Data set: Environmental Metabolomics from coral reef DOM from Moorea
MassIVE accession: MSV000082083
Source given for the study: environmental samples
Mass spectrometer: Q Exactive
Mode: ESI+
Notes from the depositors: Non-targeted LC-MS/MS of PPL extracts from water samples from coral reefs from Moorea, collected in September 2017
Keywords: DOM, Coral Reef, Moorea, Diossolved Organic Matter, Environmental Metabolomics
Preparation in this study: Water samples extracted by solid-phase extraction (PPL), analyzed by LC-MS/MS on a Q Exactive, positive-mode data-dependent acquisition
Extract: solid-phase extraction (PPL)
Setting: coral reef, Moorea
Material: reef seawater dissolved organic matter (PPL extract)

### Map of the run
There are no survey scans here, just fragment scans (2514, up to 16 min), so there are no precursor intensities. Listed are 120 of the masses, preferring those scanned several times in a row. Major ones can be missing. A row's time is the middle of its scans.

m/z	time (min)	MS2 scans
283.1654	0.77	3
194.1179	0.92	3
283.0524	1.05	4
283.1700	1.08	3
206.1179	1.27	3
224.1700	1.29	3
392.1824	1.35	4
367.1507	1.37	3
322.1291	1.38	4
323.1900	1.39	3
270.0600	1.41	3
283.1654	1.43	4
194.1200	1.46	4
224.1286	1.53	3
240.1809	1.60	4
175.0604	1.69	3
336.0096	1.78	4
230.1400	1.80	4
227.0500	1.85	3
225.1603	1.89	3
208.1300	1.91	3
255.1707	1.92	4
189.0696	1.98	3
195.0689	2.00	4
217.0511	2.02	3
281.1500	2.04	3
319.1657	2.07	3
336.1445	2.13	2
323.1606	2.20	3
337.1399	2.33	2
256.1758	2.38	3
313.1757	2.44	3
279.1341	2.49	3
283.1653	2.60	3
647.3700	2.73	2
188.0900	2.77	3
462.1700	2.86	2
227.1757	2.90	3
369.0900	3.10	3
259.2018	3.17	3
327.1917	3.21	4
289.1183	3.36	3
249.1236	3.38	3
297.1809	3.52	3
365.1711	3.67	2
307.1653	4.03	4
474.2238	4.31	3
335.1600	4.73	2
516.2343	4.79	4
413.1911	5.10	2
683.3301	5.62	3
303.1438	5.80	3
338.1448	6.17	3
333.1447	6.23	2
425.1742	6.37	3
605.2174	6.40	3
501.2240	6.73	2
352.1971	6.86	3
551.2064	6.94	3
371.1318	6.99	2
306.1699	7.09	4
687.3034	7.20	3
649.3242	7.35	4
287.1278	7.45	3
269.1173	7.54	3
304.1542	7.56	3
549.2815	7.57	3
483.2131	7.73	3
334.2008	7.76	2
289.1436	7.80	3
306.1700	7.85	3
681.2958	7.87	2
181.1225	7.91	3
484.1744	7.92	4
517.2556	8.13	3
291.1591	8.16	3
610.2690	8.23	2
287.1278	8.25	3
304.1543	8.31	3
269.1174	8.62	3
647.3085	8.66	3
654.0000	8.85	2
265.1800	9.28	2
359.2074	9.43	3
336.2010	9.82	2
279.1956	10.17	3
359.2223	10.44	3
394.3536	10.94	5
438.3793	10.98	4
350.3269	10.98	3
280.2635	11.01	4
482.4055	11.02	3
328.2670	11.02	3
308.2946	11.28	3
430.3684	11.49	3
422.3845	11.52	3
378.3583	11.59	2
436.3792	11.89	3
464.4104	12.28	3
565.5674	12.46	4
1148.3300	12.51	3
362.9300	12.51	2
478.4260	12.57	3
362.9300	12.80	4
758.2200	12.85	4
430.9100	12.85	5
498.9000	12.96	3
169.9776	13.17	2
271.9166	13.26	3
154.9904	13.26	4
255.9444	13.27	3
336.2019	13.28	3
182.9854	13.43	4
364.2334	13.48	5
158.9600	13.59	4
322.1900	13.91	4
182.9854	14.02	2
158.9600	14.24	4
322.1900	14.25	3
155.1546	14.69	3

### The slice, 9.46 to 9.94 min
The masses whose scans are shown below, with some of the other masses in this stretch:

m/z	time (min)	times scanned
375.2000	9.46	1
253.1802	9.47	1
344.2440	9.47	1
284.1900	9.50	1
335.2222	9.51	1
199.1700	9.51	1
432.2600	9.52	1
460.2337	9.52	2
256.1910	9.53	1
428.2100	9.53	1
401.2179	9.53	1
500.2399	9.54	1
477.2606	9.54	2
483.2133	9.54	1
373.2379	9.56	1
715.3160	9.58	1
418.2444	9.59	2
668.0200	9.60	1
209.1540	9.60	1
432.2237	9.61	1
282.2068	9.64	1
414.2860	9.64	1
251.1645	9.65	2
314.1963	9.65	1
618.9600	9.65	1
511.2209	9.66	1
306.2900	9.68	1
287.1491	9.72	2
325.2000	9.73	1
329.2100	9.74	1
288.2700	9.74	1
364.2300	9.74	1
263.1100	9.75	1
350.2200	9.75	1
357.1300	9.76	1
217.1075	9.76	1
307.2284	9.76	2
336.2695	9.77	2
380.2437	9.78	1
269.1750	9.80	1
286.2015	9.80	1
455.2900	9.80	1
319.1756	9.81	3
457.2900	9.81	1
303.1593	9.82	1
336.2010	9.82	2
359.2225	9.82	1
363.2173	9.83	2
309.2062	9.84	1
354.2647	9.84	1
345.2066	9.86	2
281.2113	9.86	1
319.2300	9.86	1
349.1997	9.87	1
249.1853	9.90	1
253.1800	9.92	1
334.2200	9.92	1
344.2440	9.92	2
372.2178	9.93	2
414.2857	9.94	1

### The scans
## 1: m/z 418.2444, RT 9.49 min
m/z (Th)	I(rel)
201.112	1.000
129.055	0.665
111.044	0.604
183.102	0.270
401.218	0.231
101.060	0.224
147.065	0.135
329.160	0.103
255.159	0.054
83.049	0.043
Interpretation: The ion is C20H36NO8+. (p = 1.00).
Peak formulas, by exact mass: 83.049: C5H7O+; 101.060: C5H9O2+; 111.044: C6H7O2+; 129.055: C6H9O3+; 147.065: C6H11O4+; 183.102: C10H15O3+; 201.112: C10H17O4+; 255.159: C14H23O4+; 329.160: C16H25O7+ (loss of C4H11NO); 401.218: C20H33O8+ (loss of NH3)

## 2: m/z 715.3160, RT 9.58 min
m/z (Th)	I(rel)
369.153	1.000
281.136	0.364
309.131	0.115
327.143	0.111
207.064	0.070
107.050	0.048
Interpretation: Ion formula probably C32H52NaO16+. (p = 0.71). Class: Carboxylic acids and derivatives.
Peak formulas, by exact mass: 107.050: C7H7O+; 207.064: C9H12NaO4+; 281.136: C13H22NaO5+; 309.131: C14H22NaO6+; 369.153: C16H26NaO8+

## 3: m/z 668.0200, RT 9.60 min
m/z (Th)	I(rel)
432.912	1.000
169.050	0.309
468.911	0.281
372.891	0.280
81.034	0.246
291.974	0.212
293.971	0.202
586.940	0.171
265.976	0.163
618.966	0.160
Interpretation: By mass alone: 169.050 C8H9O4+, 81.034 C5H5O+. No confident formula. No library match.

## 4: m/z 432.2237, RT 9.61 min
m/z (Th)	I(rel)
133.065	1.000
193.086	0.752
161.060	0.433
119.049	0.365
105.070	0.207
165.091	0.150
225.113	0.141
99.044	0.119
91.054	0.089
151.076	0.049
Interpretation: The ion is C20H34NO9+. A better scan would help confirm this. (p = 0.93).
Peak formulas, by exact mass: 91.054: C7H7+; 99.044: C5H7O2+; 105.070: C8H9+; 119.049: C8H7O+; 133.065: C9H9O+; 151.076: C9H11O2+; 161.060: C10H9O2+; 165.091: C10H13O2+; 193.086: C11H13O3+; 225.113: C12H17O4+

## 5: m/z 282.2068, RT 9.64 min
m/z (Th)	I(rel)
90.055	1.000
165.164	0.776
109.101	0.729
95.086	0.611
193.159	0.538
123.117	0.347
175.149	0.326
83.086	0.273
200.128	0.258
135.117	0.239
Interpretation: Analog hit: FA 14:3 amide of alanine | [M+H]+ | delta -12.0000 | -C. Formula C16H27NO3, [M+H]+. The link is tentative.
Peak formulas, by exact mass: 83.086: C6H11+; 90.055: C3H8NO2+; 95.086: C7H11+; 109.101: C8H13+; 123.117: C9H15+; 135.117: C10H15+; 165.164: C12H21+; 175.149: C13H19+; 193.159: C13H21O+ (loss of C3H7NO2); 200.128: C10H18NO3+ (loss of C6H10)

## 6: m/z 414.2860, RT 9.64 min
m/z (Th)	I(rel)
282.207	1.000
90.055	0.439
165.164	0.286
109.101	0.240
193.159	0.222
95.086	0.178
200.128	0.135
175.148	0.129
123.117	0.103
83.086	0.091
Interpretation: Ion C22H40NO6+, likely [M+H]+ of C22H39NO6; structure open. (p = 0.95). Class: Carboxylic acids and derivatives.
Peak formulas, by exact mass: 83.086: C6H11+; 90.055: C3H8NO2+; 95.086: C7H11+; 109.101: C8H13+; 123.117: C9H15+; 165.164: C12H21+; 175.148: C13H19+; 193.159: C13H21O+; 200.128: C10H18NO3+; 282.207: C16H28NO3+

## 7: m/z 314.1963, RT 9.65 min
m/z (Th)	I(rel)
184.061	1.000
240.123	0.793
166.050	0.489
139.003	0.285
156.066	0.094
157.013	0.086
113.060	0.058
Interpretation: The ion is C16H28NO5+. (p = 0.96).
Peak formulas, by exact mass: 113.060: C6H9O2+; 156.066: C7H10NO3+; 157.013: C6H5O5+; 166.050: C8H8NO3+; 184.061: C8H10NO4+; 240.123: C12H18NO4+ (loss of C4H10O)

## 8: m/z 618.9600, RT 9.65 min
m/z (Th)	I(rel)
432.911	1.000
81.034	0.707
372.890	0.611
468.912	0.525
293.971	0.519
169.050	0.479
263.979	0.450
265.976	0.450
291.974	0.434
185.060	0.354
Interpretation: By mass alone: 81.034 C5H5O+. No confident formula. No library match.

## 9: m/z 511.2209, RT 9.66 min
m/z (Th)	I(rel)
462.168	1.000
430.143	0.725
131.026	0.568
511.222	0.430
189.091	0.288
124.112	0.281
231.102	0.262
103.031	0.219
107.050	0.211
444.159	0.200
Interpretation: By mass alone: 124.112 C8H14N+, 107.050 C7H7O+. No confident formula. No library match.

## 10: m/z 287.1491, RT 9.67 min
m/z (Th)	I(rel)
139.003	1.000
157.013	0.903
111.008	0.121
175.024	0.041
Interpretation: Ion C14H23O6+, likely [M+H]+ of C14H22O6; structure open. (p = 0.74). Class: Carboxylic acids and derivatives.
Peak formulas, by exact mass: 111.008: C5H3O3+; 157.013: C6H5O5+; 175.024: C6H7O6+

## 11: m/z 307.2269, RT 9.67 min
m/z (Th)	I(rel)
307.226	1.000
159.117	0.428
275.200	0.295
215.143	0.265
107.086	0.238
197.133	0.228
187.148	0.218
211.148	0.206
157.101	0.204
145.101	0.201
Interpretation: The ion is C19H31O3+. (p = 1.00).
Peak formulas, by exact mass: 107.086: C8H11+; 145.101: C11H13+; 157.101: C12H13+; 159.117: C12H15+; 187.148: C14H19+; 211.148: C16H19+; 275.200: C18H27O2+ (loss of CH4O); 307.226: C19H31O3+ (precursor)

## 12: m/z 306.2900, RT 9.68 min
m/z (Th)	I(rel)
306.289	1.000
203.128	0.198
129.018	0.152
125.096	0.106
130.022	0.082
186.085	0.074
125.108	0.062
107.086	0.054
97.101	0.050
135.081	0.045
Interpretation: By mass alone: 125.108 C7H13N2+, 107.086 C8H11+, 97.101 C7H13+. No confident formula. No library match.

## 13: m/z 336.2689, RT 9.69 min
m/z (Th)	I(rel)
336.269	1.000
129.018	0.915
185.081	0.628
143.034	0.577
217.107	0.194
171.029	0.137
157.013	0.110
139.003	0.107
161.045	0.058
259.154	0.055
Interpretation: No confident formula. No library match.

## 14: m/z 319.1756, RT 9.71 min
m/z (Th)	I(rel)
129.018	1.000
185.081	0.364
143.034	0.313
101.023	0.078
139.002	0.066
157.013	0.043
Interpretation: Ion C15H27O7+, likely [M+H]+ of C15H26O7; structure open. (p = 1.00). Class: Carboxylic acids and derivatives.
Candidates for C15H26O7 [M+H]+, with the chance of each: 12% CCCCOC(=O)CC(O)(CC(=O)OCCCC)C(=O)OC (in silico); 7% CCCCOC(=O)CC(O)(CC(=O)OC)C(=O)OCCCC (in silico); 3% CCCCOC(CC(=O)OC)(CC(=O)OCCC)C(=O)OC; 78% not listed
Peak formulas, by exact mass: 101.023: C4H5O3+; 129.018: C5H5O4+; 143.034: C6H7O4+; 157.013: C6H5O5+; 185.081: C9H13O4+

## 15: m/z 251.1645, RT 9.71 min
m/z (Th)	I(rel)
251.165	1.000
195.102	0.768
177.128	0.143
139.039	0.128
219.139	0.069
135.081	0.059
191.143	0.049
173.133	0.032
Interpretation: [M+H]+ of C15H22O3; best candidate, uncertain: 3,5-Di-Tert-Butyl-4-Hydroxybenzoic Acid, CC(C)(C)c1cc(C(=O)O)cc(C(C)(C)C)c1O. (p = 0.54).
Candidates for C15H22O3 [M+H]+, with the chance of each: 54% 3,5-Di-Tert-Butyl-4-Hydroxybenzoic Acid, CC(C)(C)c1cc(C(=O)O)cc(C(C)(C)C)c1O; 46% not listed
Peak formulas, by exact mass: 135.081: C9H11O+; 139.039: C7H7O3+; 173.133: C13H17+ (loss of C2H6O3); 177.128: C12H17O+ (loss of C3H6O2); 191.143: C13H19O+ (loss of C2H4O2); 195.102: C11H15O3+ (loss of C4H8); 219.139: C14H19O2+ (loss of CH4O); 251.165: C15H23O3+ (precursor)

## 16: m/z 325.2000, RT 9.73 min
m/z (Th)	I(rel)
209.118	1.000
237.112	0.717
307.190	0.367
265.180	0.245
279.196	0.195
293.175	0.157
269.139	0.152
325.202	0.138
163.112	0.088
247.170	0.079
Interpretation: The ion is C18H29O5+. (p = 0.97).
Peak formulas, by exact mass: 163.112: C11H15O+; 209.118: C12H17O3+; 237.112: C13H17O4+ (loss of C5H12O); 247.170: C16H23O2+ (loss of C2H6O3); 265.180: C16H25O3+ (loss of C2H4O2); 269.139: C14H21O5+ (loss of C4H8); 279.196: C17H27O3+ (loss of CH2O2); 293.175: C17H25O4+ (loss of CH4O); 307.190: C18H27O4+ (loss of H2O); 325.202: C18H29O5+ (precursor)

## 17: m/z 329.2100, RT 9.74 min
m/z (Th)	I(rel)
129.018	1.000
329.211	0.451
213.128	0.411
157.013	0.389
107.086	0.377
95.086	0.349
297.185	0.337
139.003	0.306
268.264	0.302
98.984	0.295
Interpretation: Ion formula probably C21H29O3+. A better scan would help confirm this. (p = 0.74).
Peak formulas, by exact mass: 95.086: C7H11+; 107.086: C8H11+; 213.128: C15H17O+; 297.185: C20H25O2+ (loss of CH4O); 329.211: C21H29O3+ (precursor)

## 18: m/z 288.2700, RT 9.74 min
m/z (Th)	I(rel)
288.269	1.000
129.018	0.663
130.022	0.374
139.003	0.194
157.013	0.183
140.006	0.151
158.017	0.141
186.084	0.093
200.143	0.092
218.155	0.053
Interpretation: No confident formula. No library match.

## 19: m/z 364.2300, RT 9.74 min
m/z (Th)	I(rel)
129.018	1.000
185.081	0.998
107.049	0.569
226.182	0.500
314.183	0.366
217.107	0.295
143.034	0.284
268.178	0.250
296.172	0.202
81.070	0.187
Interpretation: By mass alone: 143.034 C6H7O4+, 129.018 C5H5O4+, 107.049 C7H7O+, 81.070 C6H9+. No confident formula. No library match.

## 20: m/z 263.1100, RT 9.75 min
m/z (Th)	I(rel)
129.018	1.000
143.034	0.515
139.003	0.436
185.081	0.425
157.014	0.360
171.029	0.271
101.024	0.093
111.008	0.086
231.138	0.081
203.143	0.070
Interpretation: No confident formula. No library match.

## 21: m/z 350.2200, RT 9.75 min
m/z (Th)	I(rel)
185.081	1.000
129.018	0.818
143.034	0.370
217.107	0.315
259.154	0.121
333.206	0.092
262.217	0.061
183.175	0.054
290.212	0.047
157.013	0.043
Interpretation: By mass alone: 143.034 C6H7O4+, 129.018 C5H5O4+. No confident formula. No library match.

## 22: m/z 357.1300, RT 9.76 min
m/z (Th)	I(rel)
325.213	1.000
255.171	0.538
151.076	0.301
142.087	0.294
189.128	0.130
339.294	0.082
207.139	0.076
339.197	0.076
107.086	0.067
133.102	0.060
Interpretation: Ion formula probably C15H26KO7+. This ion alone may not settle the call. Some main peaks are unassigned, so the spectrum may be mixed.

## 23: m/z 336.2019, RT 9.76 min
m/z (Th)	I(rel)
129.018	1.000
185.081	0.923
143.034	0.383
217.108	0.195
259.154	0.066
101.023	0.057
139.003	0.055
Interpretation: Ion C15H30NO7+, likely [M+NH4]+ of C15H26O7; structure open. (p = 1.00). Class: Carboxylic acids and derivatives.
Candidates for C15H26O7 [M+NH4]+, with the chance of each: 8% CCCCOC(=O)CC(O)(CC(=O)OCCCC)C(=O)OC (in silico); 4% CCCCOC(=O)CC(O)(CC(=O)OC)C(=O)OCCCC (in silico); 88% not listed
Peak formulas, by exact mass: 101.023: C4H5O3+; 129.018: C5H5O4+; 143.034: C6H7O4+; 217.108: C10H17O5+; 259.154: C13H23O5+ (loss of C2H7NO2)

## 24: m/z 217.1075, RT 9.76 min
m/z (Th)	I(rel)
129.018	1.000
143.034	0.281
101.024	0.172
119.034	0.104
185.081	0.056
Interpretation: Ion C10H17O5+, likely [M+H]+ of C10H16O5; structure open. (p = 0.84). Class: Keto acids and derivatives.
Peak formulas, by exact mass: 101.024: C4H5O3+; 119.034: C4H7O4+ (loss of C6H10O); 129.018: C5H5O4+ (loss of C5H12O); 143.034: C6H7O4+ (loss of C4H10O); 185.081: C9H13O4+ (loss of CH4O)

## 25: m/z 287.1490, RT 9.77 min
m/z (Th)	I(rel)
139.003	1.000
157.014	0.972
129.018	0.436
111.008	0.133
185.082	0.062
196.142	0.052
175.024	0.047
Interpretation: Ion C14H23O6+, likely [M+H]+ of C14H22O6; structure open. (p = 0.72).
Peak formulas, by exact mass: 111.008: C5H3O3+; 129.018: C5H5O4+; 157.014: C6H5O5+; 175.024: C6H7O6+; 185.082: C9H13O4+

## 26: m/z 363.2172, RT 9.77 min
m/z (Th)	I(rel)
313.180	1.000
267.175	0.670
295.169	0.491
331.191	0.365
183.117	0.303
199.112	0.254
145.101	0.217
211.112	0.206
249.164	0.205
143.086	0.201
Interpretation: Ion C21H31O5+, likely [M+H]+ of C21H30O5; structure open. (p = 0.96).
Peak formulas, by exact mass: 143.086: C11H11+; 145.101: C11H13+; 183.117: C14H15+; 199.112: C14H15O+; 249.164: C19H21+; 267.175: C19H23O+; 295.169: C20H23O2+; 313.180: C20H25O3+; 331.191: C20H27O4+ (loss of CH4O)

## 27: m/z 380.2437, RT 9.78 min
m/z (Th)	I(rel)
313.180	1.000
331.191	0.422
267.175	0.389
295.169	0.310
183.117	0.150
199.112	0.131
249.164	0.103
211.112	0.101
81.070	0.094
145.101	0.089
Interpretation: Appears at about the same time as scan 26, and the two masses fit one molecule, C21H30O5, as [M+H]+ there and [M+NH4]+ here. That would make the ion C21H34NO5+.
Peak formulas, by exact mass: 81.070: C6H9+; 145.101: C11H13+; 183.117: C14H15+; 199.112: C14H15O+; 249.164: C19H21+; 267.175: C19H23O+; 295.169: C20H23O2+; 313.180: C20H25O3+; 331.191: C20H27O4+

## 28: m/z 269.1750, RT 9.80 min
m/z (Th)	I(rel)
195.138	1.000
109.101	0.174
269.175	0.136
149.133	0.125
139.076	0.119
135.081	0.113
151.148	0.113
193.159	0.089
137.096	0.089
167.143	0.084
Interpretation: Ion C15H25O4+, likely [M+H]+ of C15H24O4; structure open. (p = 0.91).
Peak formulas, by exact mass: 109.101: C8H13+; 135.081: C9H11O+; 137.096: C9H13O+; 139.076: C8H11O2+; 149.133: C11H17+; 151.148: C11H19+; 167.143: C11H19O+; 193.159: C13H21O+ (loss of C2H4O3); 195.138: C12H19O2+ (loss of C3H6O2); 269.175: C15H25O4+ (precursor)

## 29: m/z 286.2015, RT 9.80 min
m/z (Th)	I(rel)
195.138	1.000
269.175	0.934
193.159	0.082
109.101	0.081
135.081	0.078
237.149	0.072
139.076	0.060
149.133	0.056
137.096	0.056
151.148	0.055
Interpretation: Appears at about the same time as scan 28, and the two masses fit one molecule, C15H24O4, as [M+H]+ there and [M+NH4]+ here. That would make the ion C15H28NO4+.
Peak formulas, by exact mass: 109.101: C8H13+; 135.081: C9H11O+; 137.096: C9H13O+; 139.076: C8H11O2+; 149.133: C11H17+; 151.148: C11H19+; 193.159: C13H21O+ (loss of C2H7NO3); 195.138: C12H19O2+ (loss of C3H9NO2); 237.149: C14H21O3+; 269.175: C15H25O4+ (loss of NH3)

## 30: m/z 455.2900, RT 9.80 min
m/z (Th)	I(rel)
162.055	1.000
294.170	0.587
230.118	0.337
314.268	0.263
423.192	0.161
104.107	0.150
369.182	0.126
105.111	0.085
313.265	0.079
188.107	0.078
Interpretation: Ion formula probably C27H39N2O4+. (p = 0.57).
Peak formulas, by exact mass: 104.107: C5H14NO+; 162.055: C9H8NO2+; 188.107: C12H14NO+; 230.118: C14H16NO2+; 294.170: C16H24NO4+; 313.265: C21H33N2+; 369.182: C21H25N2O4+ (loss of C6H14)

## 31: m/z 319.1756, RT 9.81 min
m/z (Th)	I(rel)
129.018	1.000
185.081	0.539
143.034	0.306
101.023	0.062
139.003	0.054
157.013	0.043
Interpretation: Ion C15H27O7+, likely [M+H]+ of C15H26O7; structure open. (p = 1.00). Class: Carboxylic acids and derivatives.
Candidates for C15H26O7 [M+H]+, with the chance of each: 12% CCCCOC(=O)CC(O)(CC(=O)OCCCC)C(=O)OC (in silico); 7% CCCCOC(=O)CC(O)(CC(=O)OC)C(=O)OCCCC (in silico); 3% CCCCOC(CC(=O)OC)(CC(=O)OCCC)C(=O)OC; 78% not listed
Peak formulas, by exact mass: 101.023: C4H5O3+; 129.018: C5H5O4+; 143.034: C6H7O4+; 157.013: C6H5O5+; 185.081: C9H13O4+

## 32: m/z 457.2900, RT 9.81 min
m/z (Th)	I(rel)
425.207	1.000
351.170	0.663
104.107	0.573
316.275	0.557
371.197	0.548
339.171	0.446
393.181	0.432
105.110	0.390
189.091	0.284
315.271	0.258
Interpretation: By mass alone: 104.107 C5H14NO+. Commonly read as 104.107 (choline), though other structures fit. No confident formula. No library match.

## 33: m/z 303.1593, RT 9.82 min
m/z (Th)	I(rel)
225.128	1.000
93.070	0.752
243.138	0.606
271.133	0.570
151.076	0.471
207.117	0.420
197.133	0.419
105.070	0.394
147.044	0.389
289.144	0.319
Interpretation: The ion is C18H23O4+. (p = 0.99).
Peak formulas, by exact mass: 93.070: C7H9+; 105.070: C8H9+; 147.044: C9H7O2+; 151.076: C9H11O2+; 197.133: C15H17+; 207.117: C16H15+; 225.128: C16H17O+ (loss of C2H6O3); 243.138: C16H19O2+ (loss of C2H4O2); 271.133: C17H19O3+ (loss of CH4O); 289.144: C17H21O4+ (loss of CH2)

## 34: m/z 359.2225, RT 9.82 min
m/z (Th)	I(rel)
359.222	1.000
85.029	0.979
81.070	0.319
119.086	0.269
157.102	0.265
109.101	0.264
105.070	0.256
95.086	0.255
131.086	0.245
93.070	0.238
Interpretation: The ion is C22H31O4+. (p = 1.00).
Candidates, with the chance of each: 16% Canrenoic acid, CC12CCC(=O)C=C1C=CC1C2CCC2(C)C1CCC2(O)CCC(=O)O as [M+H]+; 4% COC(=O)CCCC(O)C(O)C=CC=CC#CC=CC(O)C1CCCCC1 as [M+H-H2O]+; 80% not listed
Peak formulas, by exact mass: 81.070: C6H9+; 85.029: C4H5O2+; 93.070: C7H9+; 95.086: C7H11+; 105.070: C8H9+; 109.101: C8H13+; 119.086: C9H11+; 131.086: C10H11+; 157.102: C12H13+; 359.222: C22H31O4+ (precursor)

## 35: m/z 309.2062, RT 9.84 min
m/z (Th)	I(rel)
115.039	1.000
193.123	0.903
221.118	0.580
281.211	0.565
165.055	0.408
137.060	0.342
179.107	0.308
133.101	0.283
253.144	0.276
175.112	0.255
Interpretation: The ion is C18H29O4+. (p = 1.00).
Peak formulas, by exact mass: 115.039: C5H7O3+; 133.101: C10H13+; 137.060: C8H9O2+; 165.055: C9H9O3+; 175.112: C12H15O+; 179.107: C11H15O2+; 193.123: C12H17O2+; 221.118: C13H17O3+ (loss of C5H12O); 253.144: C14H21O4+ (loss of C4H8); 281.211: C17H29O3+ (loss of CO)

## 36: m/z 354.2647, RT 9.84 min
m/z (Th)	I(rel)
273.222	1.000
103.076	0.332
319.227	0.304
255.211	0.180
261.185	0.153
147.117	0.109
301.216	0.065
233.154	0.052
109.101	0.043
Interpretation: Ion C20H36NO4+, likely [M+NH4]+ of C20H32O4; structure open. (p = 0.94).
Peak formulas, by exact mass: 103.076: C5H11O2+; 109.101: C8H13+; 147.117: C11H15+; 255.211: C19H27+; 261.185: C17H25O2+; 273.222: C19H29O+; 301.216: C20H29O2+ (loss of 2 H2O + NH3); 319.227: C20H31O3+ (loss of H2O + NH3)

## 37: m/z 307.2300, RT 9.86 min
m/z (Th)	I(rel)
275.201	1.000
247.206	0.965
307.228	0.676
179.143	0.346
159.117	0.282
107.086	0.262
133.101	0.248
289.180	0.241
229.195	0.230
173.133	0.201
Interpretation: Ion formula probably C19H31O3+. (p = 0.80).
Peak formulas, by exact mass: 107.086: C8H11+; 133.101: C10H13+; 159.117: C12H15+; 173.133: C13H17+; 179.143: C12H19O+; 229.195: C17H25+ (loss of C2H6O3); 247.206: C17H27O+ (loss of C2H4O2); 275.201: C18H27O2+ (loss of CH4O); 307.228: C19H31O3+ (precursor)

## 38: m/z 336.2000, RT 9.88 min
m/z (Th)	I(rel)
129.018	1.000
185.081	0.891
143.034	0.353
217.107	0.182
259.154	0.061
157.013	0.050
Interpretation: Ion C15H30NO7+, likely [M+NH4]+ of C15H26O7; structure open. (p = 1.00). Class: Carboxylic acids and derivatives.
Candidates for C15H26O7 [M+NH4]+, with the chance of each: 8% CCCCOC(=O)CC(O)(CC(=O)OCCCC)C(=O)OC (in silico); 4% CCCCOC(=O)CC(O)(CC(=O)OC)C(=O)OCCCC (in silico); 88% not listed
Peak formulas, by exact mass: 129.018: C5H5O4+; 143.034: C6H7O4+; 157.013: C6H5O5+; 217.107: C10H17O5+; 259.154: C13H23O5+ (loss of C2H7NO2)

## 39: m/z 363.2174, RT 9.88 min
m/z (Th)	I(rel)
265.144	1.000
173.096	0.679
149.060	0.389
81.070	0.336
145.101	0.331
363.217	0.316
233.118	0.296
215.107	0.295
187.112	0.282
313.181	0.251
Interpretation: The ion is C21H31O5+. (p = 1.00).
Peak formulas, by exact mass: 81.070: C6H9+; 145.101: C11H13+; 149.060: C9H9O2+; 173.096: C12H13O+; 187.112: C13H15O+; 215.107: C14H15O2+; 233.118: C14H17O3+; 265.144: C15H21O4+ (loss of C6H10O); 313.181: C20H25O3+; 363.217: C21H31O5+ (precursor)

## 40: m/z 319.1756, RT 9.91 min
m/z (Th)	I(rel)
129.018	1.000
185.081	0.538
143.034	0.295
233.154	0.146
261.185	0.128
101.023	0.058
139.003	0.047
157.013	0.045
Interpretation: Ion C15H27O7+, likely [M+H]+ of C15H26O7; structure open. (p = 0.98). Class: Carboxylic acids and derivatives.
Candidates for C15H26O7 [M+H]+, with the chance of each: 12% CCCCOC(=O)CC(O)(CC(=O)OCCCC)C(=O)OC (in silico); 7% CCCCOC(=O)CC(O)(CC(=O)OC)C(=O)OCCCC (in silico); 3% CCCCOC(CC(=O)OC)(CC(=O)OCCC)C(=O)OC; 78% not listed
Peak formulas, by exact mass: 101.023: C4H5O3+; 129.018: C5H5O4+; 143.034: C6H7O4+; 157.013: C6H5O5+; 185.081: C9H13O4+

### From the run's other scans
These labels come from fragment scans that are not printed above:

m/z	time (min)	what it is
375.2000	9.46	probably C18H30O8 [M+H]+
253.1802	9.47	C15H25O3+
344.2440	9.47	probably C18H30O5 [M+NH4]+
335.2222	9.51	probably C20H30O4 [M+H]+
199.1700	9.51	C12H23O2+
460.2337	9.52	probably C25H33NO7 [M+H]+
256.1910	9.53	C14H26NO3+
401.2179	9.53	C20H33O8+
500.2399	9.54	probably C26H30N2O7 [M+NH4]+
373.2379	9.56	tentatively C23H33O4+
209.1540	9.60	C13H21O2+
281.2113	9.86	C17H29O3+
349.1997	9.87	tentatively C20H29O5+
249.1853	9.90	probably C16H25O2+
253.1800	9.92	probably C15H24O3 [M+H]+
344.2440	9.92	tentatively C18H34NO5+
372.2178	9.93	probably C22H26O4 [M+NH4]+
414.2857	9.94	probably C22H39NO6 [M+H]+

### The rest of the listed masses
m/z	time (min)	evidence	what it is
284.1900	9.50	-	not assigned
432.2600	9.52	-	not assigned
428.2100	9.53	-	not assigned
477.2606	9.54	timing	probably [M+NH4]+ of the molecule that gives 460.2337 (C25H33NO7)
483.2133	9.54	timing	probably [M+H]+ of the molecule that gives 500.2399 (C26H30N2O7)
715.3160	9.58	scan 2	tentatively C32H52NaO16+
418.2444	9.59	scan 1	C20H36NO8+
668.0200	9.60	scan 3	not assigned
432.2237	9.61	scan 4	probably C20H34NO9+
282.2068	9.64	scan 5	probably C16H27NO3 [M+H]+
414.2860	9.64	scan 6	probably C22H39NO6 [M+H]+
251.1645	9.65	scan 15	tentatively 3,5-Di-Tert-Butyl-4-Hydroxybenzoic Acid, C15H22O3 [M+H]+, usually a lab contaminant
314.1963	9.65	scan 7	C16H28NO5+
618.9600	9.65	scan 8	not assigned
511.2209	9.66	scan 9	not assigned
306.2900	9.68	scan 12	not assigned
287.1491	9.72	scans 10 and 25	probably C14H22O6 [M+H]+
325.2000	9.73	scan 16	C18H29O5+
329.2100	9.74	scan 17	tentatively C21H29O3+
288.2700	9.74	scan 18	not assigned
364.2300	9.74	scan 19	not assigned
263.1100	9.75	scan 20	not assigned
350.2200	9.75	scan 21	not assigned
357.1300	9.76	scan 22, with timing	probably [M+K]+ of the molecule that gives 336.2010 (C15H26O7)
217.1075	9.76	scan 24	probably C10H16O5 [M+H]+
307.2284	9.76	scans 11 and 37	C19H31O3+
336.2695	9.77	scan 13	not assigned
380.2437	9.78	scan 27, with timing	probably [M+NH4]+ of the molecule that gives 363.2173 (C21H30O5)
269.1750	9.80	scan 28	probably C15H24O4 [M+H]+
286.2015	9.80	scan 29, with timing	probably [M+NH4]+ of the molecule that gives 269.1750 (C15H24O4)
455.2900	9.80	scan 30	tentatively C27H39N2O4+
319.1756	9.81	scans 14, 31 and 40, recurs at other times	probably C15H26O7 [M+H]+ (perhaps background, or a peak's tail)
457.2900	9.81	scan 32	not assigned
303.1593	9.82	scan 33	C18H23O4+
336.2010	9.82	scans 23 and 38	probably C15H26O7 [M+NH4]+
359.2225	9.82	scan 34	C22H31O4+
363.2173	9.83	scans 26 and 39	probably C21H30O5 [M+H]+
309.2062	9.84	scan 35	C18H29O4+
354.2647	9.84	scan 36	probably C20H32O4 [M+NH4]+
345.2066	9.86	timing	probably [M+H-H2O]+ of the molecule that gives 363.2173 (C21H30O5)
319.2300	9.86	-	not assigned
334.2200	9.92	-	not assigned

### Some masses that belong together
- At 9.52 min, 2 masses probably come from one molecule, C25H33NO7: 460.2337 [M+H]+ and 477.2606 [M+NH4]+.
- At 9.54 min, 2 masses probably come from one molecule, C26H30N2O7: 500.2399 [M+NH4]+ and 483.2133 [M+H]+.
- At 9.80 min, 2 masses probably come from one molecule, C15H24O4: 269.1750 [M+H]+ and 286.2015 [M+NH4]+.
- At 9.82 min, 2 masses probably come from one molecule, C15H26O7: 336.2010 [M+NH4]+ and 357.1300 [M+K]+.
- At 9.83 min, 3 masses probably come from one molecule, C21H30O5: 363.2173 [M+H]+, 380.2437 [M+NH4]+ and 345.2066 [M+H-H2O]+.